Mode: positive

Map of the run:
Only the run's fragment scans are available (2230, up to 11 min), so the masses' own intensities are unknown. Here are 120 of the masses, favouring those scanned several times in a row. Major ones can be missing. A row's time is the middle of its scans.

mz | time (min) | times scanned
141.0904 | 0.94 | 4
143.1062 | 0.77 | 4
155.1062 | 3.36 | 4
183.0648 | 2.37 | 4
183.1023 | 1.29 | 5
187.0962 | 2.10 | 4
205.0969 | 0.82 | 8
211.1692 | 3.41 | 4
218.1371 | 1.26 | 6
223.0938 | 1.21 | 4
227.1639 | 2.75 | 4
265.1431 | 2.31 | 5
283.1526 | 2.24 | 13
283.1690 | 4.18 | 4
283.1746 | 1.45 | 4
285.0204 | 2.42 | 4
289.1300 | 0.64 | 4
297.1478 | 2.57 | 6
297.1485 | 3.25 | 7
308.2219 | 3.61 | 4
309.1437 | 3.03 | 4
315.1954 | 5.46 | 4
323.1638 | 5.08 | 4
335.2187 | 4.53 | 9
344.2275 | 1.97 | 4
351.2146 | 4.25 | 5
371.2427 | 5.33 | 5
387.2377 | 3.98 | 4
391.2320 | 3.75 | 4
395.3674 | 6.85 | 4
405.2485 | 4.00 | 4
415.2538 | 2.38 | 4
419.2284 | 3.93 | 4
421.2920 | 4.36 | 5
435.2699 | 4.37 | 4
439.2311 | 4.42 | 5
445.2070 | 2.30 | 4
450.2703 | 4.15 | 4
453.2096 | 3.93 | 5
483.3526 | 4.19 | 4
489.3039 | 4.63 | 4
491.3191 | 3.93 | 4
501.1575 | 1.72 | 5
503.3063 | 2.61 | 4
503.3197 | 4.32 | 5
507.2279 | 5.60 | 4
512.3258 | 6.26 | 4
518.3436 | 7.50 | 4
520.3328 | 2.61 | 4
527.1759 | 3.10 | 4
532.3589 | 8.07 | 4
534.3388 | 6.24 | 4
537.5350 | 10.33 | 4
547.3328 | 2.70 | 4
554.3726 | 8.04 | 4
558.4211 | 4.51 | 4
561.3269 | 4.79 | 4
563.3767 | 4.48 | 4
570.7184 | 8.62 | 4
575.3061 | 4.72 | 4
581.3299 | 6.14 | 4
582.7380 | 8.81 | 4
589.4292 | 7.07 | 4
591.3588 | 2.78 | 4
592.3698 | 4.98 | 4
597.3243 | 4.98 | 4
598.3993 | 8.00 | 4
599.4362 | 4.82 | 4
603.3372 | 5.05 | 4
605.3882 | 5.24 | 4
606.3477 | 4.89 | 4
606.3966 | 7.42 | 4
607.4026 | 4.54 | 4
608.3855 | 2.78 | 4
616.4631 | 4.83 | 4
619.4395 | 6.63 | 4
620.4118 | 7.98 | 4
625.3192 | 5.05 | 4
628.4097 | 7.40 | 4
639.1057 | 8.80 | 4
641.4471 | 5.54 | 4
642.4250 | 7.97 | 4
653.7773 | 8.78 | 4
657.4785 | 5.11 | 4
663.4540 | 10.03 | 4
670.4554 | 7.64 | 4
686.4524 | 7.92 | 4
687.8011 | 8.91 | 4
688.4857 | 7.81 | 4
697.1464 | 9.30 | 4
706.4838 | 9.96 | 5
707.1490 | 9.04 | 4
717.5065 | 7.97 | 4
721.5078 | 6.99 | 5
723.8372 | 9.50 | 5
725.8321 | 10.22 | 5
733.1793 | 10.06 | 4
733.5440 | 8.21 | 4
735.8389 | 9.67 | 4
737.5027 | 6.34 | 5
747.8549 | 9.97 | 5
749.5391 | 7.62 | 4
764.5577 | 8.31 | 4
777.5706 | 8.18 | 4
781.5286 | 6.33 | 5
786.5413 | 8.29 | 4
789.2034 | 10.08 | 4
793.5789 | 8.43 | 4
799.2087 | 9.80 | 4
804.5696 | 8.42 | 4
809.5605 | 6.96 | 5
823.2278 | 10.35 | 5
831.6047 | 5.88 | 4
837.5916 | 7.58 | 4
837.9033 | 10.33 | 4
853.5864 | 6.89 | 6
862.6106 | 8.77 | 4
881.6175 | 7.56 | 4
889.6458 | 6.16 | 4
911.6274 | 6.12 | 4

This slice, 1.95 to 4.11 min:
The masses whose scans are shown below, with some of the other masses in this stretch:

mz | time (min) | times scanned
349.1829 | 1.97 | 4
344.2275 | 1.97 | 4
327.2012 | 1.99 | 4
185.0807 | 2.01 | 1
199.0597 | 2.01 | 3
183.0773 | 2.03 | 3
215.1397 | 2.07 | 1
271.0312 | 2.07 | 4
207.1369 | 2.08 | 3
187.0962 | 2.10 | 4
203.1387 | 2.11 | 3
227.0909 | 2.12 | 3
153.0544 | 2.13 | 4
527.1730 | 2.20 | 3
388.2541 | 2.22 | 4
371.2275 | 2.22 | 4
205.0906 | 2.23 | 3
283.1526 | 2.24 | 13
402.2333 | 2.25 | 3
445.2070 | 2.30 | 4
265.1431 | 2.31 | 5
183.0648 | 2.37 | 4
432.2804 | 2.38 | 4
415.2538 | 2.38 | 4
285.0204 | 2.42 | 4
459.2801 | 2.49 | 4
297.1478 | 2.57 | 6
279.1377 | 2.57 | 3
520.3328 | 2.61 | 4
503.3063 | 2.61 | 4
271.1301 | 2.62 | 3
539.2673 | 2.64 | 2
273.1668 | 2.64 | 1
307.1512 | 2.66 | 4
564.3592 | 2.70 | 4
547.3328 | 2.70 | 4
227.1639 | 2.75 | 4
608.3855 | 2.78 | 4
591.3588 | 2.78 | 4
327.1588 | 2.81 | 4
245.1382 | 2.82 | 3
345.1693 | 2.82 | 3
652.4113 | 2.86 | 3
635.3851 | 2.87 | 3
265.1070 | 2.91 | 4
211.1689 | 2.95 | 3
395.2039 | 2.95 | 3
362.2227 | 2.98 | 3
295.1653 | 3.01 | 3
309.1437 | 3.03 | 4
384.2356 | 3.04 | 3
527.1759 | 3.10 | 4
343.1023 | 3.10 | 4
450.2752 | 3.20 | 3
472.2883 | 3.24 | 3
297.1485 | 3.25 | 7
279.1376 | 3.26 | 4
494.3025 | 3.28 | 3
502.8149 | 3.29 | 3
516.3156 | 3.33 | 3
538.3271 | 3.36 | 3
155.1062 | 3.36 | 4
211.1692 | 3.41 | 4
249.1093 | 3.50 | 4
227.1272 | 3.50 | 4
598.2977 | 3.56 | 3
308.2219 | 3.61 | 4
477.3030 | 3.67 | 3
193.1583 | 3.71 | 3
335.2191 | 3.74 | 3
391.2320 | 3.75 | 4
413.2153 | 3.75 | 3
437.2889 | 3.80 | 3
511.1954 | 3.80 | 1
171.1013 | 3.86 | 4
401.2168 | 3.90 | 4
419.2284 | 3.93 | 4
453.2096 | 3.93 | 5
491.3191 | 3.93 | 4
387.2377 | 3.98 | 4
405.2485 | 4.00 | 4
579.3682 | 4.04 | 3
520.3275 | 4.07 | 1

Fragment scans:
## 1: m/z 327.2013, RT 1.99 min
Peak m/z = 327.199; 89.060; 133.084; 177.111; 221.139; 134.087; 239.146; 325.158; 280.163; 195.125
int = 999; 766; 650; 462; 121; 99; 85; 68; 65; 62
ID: Candidate ion formulas, none certain: C15H27N4O4+ 0.42. By mass alone: 89.060 C4H9O2+. Possible markers: 89.060 (polyethylene glycol unit).

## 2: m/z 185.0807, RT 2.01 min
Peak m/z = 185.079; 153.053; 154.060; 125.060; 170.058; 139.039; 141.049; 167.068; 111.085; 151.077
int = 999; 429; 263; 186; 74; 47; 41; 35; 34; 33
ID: Neutral losses: C2H6O to 139.039, C2H4O2 to 125.060. By mass alone: 139.039 C7H7O3+, 125.060 C7H9O2+.

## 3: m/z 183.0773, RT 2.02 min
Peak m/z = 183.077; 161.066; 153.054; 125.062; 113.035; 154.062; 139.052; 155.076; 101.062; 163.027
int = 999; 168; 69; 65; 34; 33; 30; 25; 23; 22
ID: Best ion formula, uncertain: C6H16O4P+. This scan alone may not settle the call.

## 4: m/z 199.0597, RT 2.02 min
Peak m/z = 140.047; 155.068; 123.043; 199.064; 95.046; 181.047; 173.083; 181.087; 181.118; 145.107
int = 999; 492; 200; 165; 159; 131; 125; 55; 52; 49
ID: [M+H]+ of C9H10O5; best candidate, uncertain: Syringic acid, COc1cc(C(=O)O)cc(OC)c1O. This scan alone may not settle the call.
Annotated peaks:
  m/z 123.043 C7H7O2+
  m/z 140.047 C7H8O3+•
Candidates for C9H10O5 [M+H]+, with the chance of each:
  Syringic acid, COc1cc(C(=O)O)cc(OC)c1O: 0.54
  3-Hydroxy-4,5-dimethoxybenzoic acid, COc1cc(C(=O)O)cc(O)c1OC: 0.21
  not listed: 0.25

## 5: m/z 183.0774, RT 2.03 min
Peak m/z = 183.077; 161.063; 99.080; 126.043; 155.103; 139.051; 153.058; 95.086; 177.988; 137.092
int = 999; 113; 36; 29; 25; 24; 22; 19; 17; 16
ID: Best ion formula, uncertain: C6H16O4P+. This scan alone may not settle the call.

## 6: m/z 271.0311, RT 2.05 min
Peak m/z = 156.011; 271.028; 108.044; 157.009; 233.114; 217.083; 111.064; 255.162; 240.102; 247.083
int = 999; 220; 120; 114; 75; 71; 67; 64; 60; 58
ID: [M+H]+ of C9H10N4O2S2; best candidate, uncertain: sulfamethizole, Cc1nnc(NS(=O)(=O)c2ccc(N)cc2)s1.
Annotated peaks:
  m/z 108.044 C6H6NO+
  m/z 156.011 C6H6NO2S+
  m/z 271.028 precursor
Candidates for C9H10N4O2S2 [M+H]+, with the chance of each:
  sulfamethizole, Cc1nnc(NS(=O)(=O)c2ccc(N)cc2)s1: 0.58
  not listed: 0.42

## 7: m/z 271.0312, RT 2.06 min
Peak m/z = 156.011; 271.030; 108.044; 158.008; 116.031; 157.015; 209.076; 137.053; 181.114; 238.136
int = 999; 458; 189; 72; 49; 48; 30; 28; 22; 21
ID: [M+H]+ of C9H10N4O2S2; best candidate, uncertain: sulfamethizole, Cc1nnc(NS(=O)(=O)c2ccc(N)cc2)s1. This scan alone may not settle the call.
Annotated peaks:
  m/z 108.044 C6H6NO+
  m/z 156.011 C6H6NO2S+
  m/z 271.030 precursor
Candidates for C9H10N4O2S2 [M+H]+, with the chance of each:
  sulfamethizole, Cc1nnc(NS(=O)(=O)c2ccc(N)cc2)s1: 0.54
  not listed: 0.46

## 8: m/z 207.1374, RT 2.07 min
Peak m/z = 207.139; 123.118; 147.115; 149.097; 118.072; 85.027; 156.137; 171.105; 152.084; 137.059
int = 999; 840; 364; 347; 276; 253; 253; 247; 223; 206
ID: Ion formula C13H19O2+; adduct and structure open.

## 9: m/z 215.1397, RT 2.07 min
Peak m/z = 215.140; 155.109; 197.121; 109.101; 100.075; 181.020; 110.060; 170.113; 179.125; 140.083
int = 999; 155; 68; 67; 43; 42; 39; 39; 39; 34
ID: Best ion formula, uncertain: C10H19N2O3+. This scan alone may not settle the call.

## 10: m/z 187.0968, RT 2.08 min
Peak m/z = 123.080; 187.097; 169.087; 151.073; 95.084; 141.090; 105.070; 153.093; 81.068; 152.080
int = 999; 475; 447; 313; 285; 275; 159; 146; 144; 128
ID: Ion formula C9H15O4+; adduct and structure open. This scan alone may not settle the call.

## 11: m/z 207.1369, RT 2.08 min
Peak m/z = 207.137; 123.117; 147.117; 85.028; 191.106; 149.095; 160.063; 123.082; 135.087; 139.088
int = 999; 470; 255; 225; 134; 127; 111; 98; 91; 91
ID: Ion formula C13H19O2+; adduct and structure open. This scan alone may not settle the call.
Annotated peaks:
  m/z 85.028 C4H5O2+
  m/z 123.117 C9H15+
  m/z 147.117 C11H15+
  m/z 149.095 C10H13O+
  m/z 191.106 C12H15O2+
  m/z 207.137 precursor

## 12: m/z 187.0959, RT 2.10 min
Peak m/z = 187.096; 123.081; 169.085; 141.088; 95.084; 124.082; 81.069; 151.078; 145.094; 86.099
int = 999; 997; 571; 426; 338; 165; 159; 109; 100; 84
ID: Likely formula C9H14O4 ([M+H]+, ion C9H15O4+). This scan alone may not settle the call.
Annotated peaks:
  m/z 81.069 C6H9+
  m/z 95.084 C7H11+
  m/z 123.081 C8H11O+
  m/z 169.085 C9H13O3+
  m/z 187.096 precursor

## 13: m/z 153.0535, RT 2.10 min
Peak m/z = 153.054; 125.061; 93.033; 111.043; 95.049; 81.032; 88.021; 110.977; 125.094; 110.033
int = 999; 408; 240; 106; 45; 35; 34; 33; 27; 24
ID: Neutral losses: C2H2O to 111.043, C2H4O2 to 93.033. By mass alone: 95.049 C6H7O+, 93.033 C6H5O+.

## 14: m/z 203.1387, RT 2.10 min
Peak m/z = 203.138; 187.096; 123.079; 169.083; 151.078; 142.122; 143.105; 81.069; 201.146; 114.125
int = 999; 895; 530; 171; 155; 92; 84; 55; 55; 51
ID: Ion formula C9H19N2O3+; adduct and structure open. This scan alone may not settle the call. Much of the strong signal is not assigned to this ion.

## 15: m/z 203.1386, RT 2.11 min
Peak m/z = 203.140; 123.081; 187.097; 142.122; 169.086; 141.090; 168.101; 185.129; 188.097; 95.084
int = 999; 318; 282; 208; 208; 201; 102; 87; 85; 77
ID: Best ion formula, uncertain: C9H19N2O3+.

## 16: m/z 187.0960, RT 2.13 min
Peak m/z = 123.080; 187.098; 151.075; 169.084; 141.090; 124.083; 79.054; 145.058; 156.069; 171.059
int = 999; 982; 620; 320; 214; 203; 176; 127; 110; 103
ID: Neutral losses: H2O to 169.084, 2 H2O to 151.075, CH2O2 to 141.090, CH2O2 + H2O to 123.080. By mass alone: 79.054 C6H7+.

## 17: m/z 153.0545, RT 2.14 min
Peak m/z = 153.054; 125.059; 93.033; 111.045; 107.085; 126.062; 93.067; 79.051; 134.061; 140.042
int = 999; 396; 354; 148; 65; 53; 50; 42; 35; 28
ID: Likely formula C8H8O3 ([M+H]+, ion C8H9O3+). This scan alone may not settle the call.
Annotated peaks:
  m/z 93.033 C6H5O+
  m/z 111.045 C6H7O2+
  m/z 125.059 C7H9O2+
  m/z 153.054 precursor
Candidates for C8H8O3 [M+H]+, with the chance of each:
  Vanillin, COc1cc(C=O)ccc1O: 0.22
  4-acetyl-4-hydroxycyclohexa-2,5-dien-1-one, CC(=O)C1(O)C=CC(=O)C=C1: 0.03
  not listed: 0.75

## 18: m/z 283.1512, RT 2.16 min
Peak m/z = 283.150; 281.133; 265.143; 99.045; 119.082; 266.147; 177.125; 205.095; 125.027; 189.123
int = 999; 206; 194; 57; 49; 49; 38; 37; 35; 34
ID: Best ion formula, uncertain: C13H24NaO5+. This scan alone may not settle the call.

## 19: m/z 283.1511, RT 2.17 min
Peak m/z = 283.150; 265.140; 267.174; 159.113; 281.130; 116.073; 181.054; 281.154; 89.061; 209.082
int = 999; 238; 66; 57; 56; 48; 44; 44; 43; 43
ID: Best ion formula, uncertain: C13H24NaO5+. This scan alone may not settle the call.

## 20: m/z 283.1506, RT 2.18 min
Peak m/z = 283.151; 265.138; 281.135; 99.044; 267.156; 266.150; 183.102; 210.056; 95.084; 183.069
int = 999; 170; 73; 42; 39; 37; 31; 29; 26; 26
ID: Best ion formula, uncertain: C13H24NaO5+. This scan alone may not settle the call.

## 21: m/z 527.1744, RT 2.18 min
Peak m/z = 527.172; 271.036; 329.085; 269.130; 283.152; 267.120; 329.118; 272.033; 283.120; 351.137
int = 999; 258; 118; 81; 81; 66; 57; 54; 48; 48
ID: Best ion formula, uncertain: C22H32NaO13+. This scan alone may not settle the call.
Annotated peaks:
  m/z 267.120 C12H20NaO5+
  m/z 283.152 C13H24NaO5+
  m/z 527.172 precursor

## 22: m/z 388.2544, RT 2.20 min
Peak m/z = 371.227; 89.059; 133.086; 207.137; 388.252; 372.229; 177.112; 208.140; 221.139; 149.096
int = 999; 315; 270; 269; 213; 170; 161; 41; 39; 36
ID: [M+NH4]+ of C16H34O9, probably Octaethylene glycol, OCCOCCOCCOCCOCCOCCOCCOCCO. Class: Organooxygen compounds.
Annotated peaks:
  m/z 89.059 C4H9O2+ from *CCOCCO
  m/z 133.086 C6H13O3+ from *CCOCCOCCO
  m/z 177.112 C8H17O4+ from *CCOCCOCCOCCO
  m/z 207.137 C13H19O2+
  m/z 371.227 C16H35O9+
  m/z 388.252 precursor
Candidates for C16H34O9 [M+NH4]+, with the chance of each:
  Octaethylene glycol, OCCOCCOCCOCCOCCOCCOCCOCCO: 0.84
  not listed: 0.16

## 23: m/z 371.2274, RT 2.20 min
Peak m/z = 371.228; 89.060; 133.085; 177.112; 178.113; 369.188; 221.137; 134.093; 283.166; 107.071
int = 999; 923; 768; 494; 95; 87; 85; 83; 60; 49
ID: Appears at about the same time as scan 22, and the two masses fit one molecule, C16H34O9, as [M+NH4]+ there and [M+H]+ here. [M+H]+ of C16H34O9, probably Octaethylene glycol, OCCOCCOCCOCCOCCOCCOCCOCCO. Class: Organooxygen compounds.
Annotated peaks:
  m/z 89.060 C4H9O2+ from *CCOCCO
  m/z 133.085 C6H13O3+ from *CCOCCOCCO
  m/z 177.112 C8H17O4+ from *CCOCCOCCOCCO
  m/z 221.137 C10H21O5+ from *CCOCCOCCOCCOCCO
  m/z 371.228 precursor
Candidates for C16H34O9 [M+H]+, with the chance of each:
  Octaethylene glycol, OCCOCCOCCOCCOCCOCCOCCOCCO: 0.87
  not listed: 0.13

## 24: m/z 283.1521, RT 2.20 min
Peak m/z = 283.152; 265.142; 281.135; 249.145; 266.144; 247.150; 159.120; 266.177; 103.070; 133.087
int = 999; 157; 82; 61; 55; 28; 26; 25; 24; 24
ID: Best ion formula, uncertain: C13H24NaO5+. This scan alone may not settle the call.

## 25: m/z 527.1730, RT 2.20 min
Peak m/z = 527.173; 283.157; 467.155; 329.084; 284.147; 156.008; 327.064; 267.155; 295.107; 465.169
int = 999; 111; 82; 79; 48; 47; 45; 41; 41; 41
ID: Best ion formula, uncertain: C22H32NaO13+. This scan alone may not settle the call.

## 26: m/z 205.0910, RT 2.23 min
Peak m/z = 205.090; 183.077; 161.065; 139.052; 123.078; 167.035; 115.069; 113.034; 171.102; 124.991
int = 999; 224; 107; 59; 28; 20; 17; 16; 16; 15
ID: By mass alone: 171.102 C9H15O3+, 113.034 C4H5N2O2+.

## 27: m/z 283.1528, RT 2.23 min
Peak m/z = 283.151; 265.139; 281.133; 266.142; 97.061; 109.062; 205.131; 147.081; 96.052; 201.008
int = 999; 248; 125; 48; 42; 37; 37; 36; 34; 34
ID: Best ion formula, uncertain: C13H24NaO5+. This scan alone may not settle the call.

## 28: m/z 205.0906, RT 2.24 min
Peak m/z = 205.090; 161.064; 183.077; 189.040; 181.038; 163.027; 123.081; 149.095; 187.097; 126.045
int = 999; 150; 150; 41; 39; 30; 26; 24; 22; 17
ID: Unknown.

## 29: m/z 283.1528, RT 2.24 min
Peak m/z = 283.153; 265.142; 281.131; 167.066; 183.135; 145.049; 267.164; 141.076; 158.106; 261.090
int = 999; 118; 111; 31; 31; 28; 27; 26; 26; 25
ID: Best ion formula, uncertain: C15H23O5+. This scan alone may not settle the call.

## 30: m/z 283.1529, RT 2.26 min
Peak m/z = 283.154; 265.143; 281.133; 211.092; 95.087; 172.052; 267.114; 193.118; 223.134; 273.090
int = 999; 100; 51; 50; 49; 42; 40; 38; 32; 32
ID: Best ion formula, uncertain: C15H23O5+. This scan alone may not settle the call.

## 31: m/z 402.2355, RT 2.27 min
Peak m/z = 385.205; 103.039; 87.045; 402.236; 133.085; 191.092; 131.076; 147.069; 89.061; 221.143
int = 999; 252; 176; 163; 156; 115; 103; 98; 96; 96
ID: Best ion formula, uncertain: C20H33N3NaO4+.

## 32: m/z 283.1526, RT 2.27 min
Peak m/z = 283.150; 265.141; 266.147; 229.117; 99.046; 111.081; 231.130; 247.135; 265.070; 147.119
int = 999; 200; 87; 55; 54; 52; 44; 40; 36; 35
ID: Neutral losses: H2O to 265.141. By mass alone: 111.081 C7H11O+.

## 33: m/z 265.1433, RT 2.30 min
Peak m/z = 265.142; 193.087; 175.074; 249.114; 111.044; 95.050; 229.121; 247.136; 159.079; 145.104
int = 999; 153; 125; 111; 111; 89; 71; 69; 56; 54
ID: Ion formula C15H21O4+; adduct and structure open.

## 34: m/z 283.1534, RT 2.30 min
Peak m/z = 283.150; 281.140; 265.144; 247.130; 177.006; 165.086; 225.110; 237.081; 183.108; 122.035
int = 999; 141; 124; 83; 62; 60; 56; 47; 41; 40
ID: Unassigned.

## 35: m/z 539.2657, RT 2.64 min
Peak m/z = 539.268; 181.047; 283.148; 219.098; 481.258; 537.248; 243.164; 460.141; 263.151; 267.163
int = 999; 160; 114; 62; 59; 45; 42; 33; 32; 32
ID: No confident match or formula.

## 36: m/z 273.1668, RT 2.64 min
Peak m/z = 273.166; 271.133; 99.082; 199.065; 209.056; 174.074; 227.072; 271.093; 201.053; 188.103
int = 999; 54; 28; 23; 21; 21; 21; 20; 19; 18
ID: Unassigned.

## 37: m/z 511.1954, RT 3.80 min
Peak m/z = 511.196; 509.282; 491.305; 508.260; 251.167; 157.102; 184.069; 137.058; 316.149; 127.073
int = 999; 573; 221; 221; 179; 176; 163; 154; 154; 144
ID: Best ion formula, uncertain: C26H32NaO9+. This scan alone may not settle the call.

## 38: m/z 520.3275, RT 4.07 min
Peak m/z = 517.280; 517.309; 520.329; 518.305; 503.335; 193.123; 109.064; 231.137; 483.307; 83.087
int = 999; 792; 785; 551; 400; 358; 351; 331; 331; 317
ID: By mass alone: 109.064 C7H9O+.

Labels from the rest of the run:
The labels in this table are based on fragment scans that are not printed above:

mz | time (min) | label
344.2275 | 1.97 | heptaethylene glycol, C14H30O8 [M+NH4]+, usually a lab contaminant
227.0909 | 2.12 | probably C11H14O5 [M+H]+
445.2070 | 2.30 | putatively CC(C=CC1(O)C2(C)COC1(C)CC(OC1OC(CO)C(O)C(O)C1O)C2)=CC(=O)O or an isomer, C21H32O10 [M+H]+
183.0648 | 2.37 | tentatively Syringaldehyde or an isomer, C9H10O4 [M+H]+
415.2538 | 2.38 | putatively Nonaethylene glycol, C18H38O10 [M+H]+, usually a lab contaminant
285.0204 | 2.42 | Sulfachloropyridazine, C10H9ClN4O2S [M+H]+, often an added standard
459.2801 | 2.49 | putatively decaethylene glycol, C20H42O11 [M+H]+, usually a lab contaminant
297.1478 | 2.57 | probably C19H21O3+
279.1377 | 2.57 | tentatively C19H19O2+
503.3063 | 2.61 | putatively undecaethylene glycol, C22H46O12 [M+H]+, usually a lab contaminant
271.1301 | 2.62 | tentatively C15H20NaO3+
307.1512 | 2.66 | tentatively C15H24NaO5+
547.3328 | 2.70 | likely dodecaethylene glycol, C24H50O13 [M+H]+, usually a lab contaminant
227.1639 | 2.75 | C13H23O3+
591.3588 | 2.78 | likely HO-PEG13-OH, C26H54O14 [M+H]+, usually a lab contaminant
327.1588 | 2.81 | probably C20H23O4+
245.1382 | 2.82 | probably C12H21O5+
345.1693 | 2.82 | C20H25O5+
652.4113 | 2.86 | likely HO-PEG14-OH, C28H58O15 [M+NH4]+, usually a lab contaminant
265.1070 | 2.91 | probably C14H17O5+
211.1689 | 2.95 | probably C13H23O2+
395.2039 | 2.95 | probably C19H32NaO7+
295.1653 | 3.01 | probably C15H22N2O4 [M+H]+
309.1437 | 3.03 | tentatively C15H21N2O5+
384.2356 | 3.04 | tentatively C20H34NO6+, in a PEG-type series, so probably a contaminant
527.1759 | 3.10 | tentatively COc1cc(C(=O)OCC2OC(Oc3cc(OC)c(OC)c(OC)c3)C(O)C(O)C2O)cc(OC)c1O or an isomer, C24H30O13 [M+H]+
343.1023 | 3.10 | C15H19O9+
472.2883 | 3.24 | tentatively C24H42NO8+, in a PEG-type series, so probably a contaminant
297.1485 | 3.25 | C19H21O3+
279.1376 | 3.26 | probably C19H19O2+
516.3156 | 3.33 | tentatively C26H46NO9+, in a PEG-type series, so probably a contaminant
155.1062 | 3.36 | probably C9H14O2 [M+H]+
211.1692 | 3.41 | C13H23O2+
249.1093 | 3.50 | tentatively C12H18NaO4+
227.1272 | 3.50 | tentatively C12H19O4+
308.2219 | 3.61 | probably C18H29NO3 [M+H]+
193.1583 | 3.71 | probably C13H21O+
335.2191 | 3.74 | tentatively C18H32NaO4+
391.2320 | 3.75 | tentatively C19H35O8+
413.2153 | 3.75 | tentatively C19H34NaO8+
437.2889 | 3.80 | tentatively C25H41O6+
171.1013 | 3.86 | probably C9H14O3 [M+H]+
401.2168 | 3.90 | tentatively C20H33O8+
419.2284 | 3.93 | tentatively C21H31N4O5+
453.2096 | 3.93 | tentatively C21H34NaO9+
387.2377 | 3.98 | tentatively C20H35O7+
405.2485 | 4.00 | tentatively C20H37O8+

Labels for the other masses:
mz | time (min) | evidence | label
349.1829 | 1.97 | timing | probably [M+Na]+ of the molecule that gives 344.2275 (heptaethylene glycol), usually a lab contaminant
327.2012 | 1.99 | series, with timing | probably [M+H]+ of the molecule that gives 344.2275 (heptaethylene glycol), usually a lab contaminant
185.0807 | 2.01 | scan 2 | not assigned
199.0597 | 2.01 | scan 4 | tentatively Syringic acid, C9H10O5 [M+H]+
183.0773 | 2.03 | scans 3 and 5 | tentatively C6H16O4P+
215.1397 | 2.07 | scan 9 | tentatively C10H19N2O3+
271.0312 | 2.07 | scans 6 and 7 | tentatively sulfamethizole, C9H10N4O2S2 [M+H]+, often an added standard
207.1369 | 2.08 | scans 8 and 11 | probably C13H19O2+
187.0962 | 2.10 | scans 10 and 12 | probably C9H14O4 [M+H]+
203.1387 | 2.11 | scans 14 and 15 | probably C9H19N2O3+ (the spectrum may be mixed)
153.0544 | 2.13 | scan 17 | probably C8H8O3 [M+H]+
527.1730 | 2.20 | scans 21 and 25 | tentatively C22H32NaO13+
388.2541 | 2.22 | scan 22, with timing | probably [M+NH4]+ of the molecule that gives 371.2275 (likely Octaethylene glycol), usually a lab contaminant
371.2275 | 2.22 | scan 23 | likely Octaethylene glycol, C16H34O9 [M+H]+, usually a lab contaminant
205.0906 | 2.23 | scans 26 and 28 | not assigned
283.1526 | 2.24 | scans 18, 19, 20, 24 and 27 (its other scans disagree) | tentatively C13H24NaO5+
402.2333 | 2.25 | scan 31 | tentatively C20H33N3NaO4+
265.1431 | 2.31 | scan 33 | probably C15H21O4+
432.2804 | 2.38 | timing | probably [M+NH4]+ of the molecule that gives 415.2538 (putatively Nonaethylene glycol), usually a lab contaminant
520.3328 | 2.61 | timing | probably [M+NH4]+ of the molecule that gives 503.3063 (putatively undecaethylene glycol), usually a lab contaminant
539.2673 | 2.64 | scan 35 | not assigned
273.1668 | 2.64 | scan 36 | not assigned
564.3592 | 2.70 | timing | probably [M+NH4]+ of the molecule that gives 547.3328 (likely dodecaethylene glycol), usually a lab contaminant
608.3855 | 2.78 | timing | probably [M+NH4]+ of the molecule that gives 591.3588 (likely HO-PEG13-OH), usually a lab contaminant
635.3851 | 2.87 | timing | probably [M+H]+ of the molecule that gives 652.4113 (likely HO-PEG14-OH), usually a lab contaminant
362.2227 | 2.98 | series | likely an ethoxylated polymer, in a series with steps of C2H4O
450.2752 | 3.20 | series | likely an ethoxylated polymer, in a series with steps of C2H4O
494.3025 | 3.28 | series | likely an ethoxylated polymer, in a series with steps of C2H4O
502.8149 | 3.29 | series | likely an ethoxylated polymer, in a series with steps of C2H4O
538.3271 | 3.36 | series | likely an ethoxylated polymer, in a series with steps of C2H4O
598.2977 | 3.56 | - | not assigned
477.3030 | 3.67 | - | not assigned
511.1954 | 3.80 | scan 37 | tentatively C26H32NaO9+
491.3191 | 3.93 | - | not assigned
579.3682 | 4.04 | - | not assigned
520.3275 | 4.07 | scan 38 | not assigned

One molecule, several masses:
- At 1.97 min, 3 masses probably come from one molecule, heptaethylene glycol (C14H30O8), usually a lab contaminant: 344.2275 [M+NH4]+, 327.2012 [M+H]+ and 349.1829 [M+Na]+.
- At 2.22 min, 2 masses probably come from one molecule, likely Octaethylene glycol (C16H34O9), usually a lab contaminant: 371.2275 [M+H]+ and 388.2541 [M+NH4]+.
- At 2.38 min, 2 masses probably come from one molecule, putatively Nonaethylene glycol (C18H38O10), usually a lab contaminant: 415.2538 [M+H]+ and 432.2804 [M+NH4]+.
- At 2.61 min, 2 masses probably come from one molecule, putatively undecaethylene glycol (C22H46O12), usually a lab contaminant: 503.3063 [M+H]+ and 520.3328 [M+NH4]+.
- At 2.70 min, 2 masses probably come from one molecule, likely dodecaethylene glycol (C24H50O13), usually a lab contaminant: 547.3328 [M+H]+ and 564.3592 [M+NH4]+.
- At 2.78 min, 2 masses probably come from one molecule, likely HO-PEG13-OH (C26H54O14), usually a lab contaminant: 591.3588 [M+H]+ and 608.3855 [M+NH4]+.
- At 2.86 min, 2 masses probably come from one molecule, likely HO-PEG14-OH (C28H58O15), usually a lab contaminant: 652.4113 [M+NH4]+ and 635.3851 [M+H]+.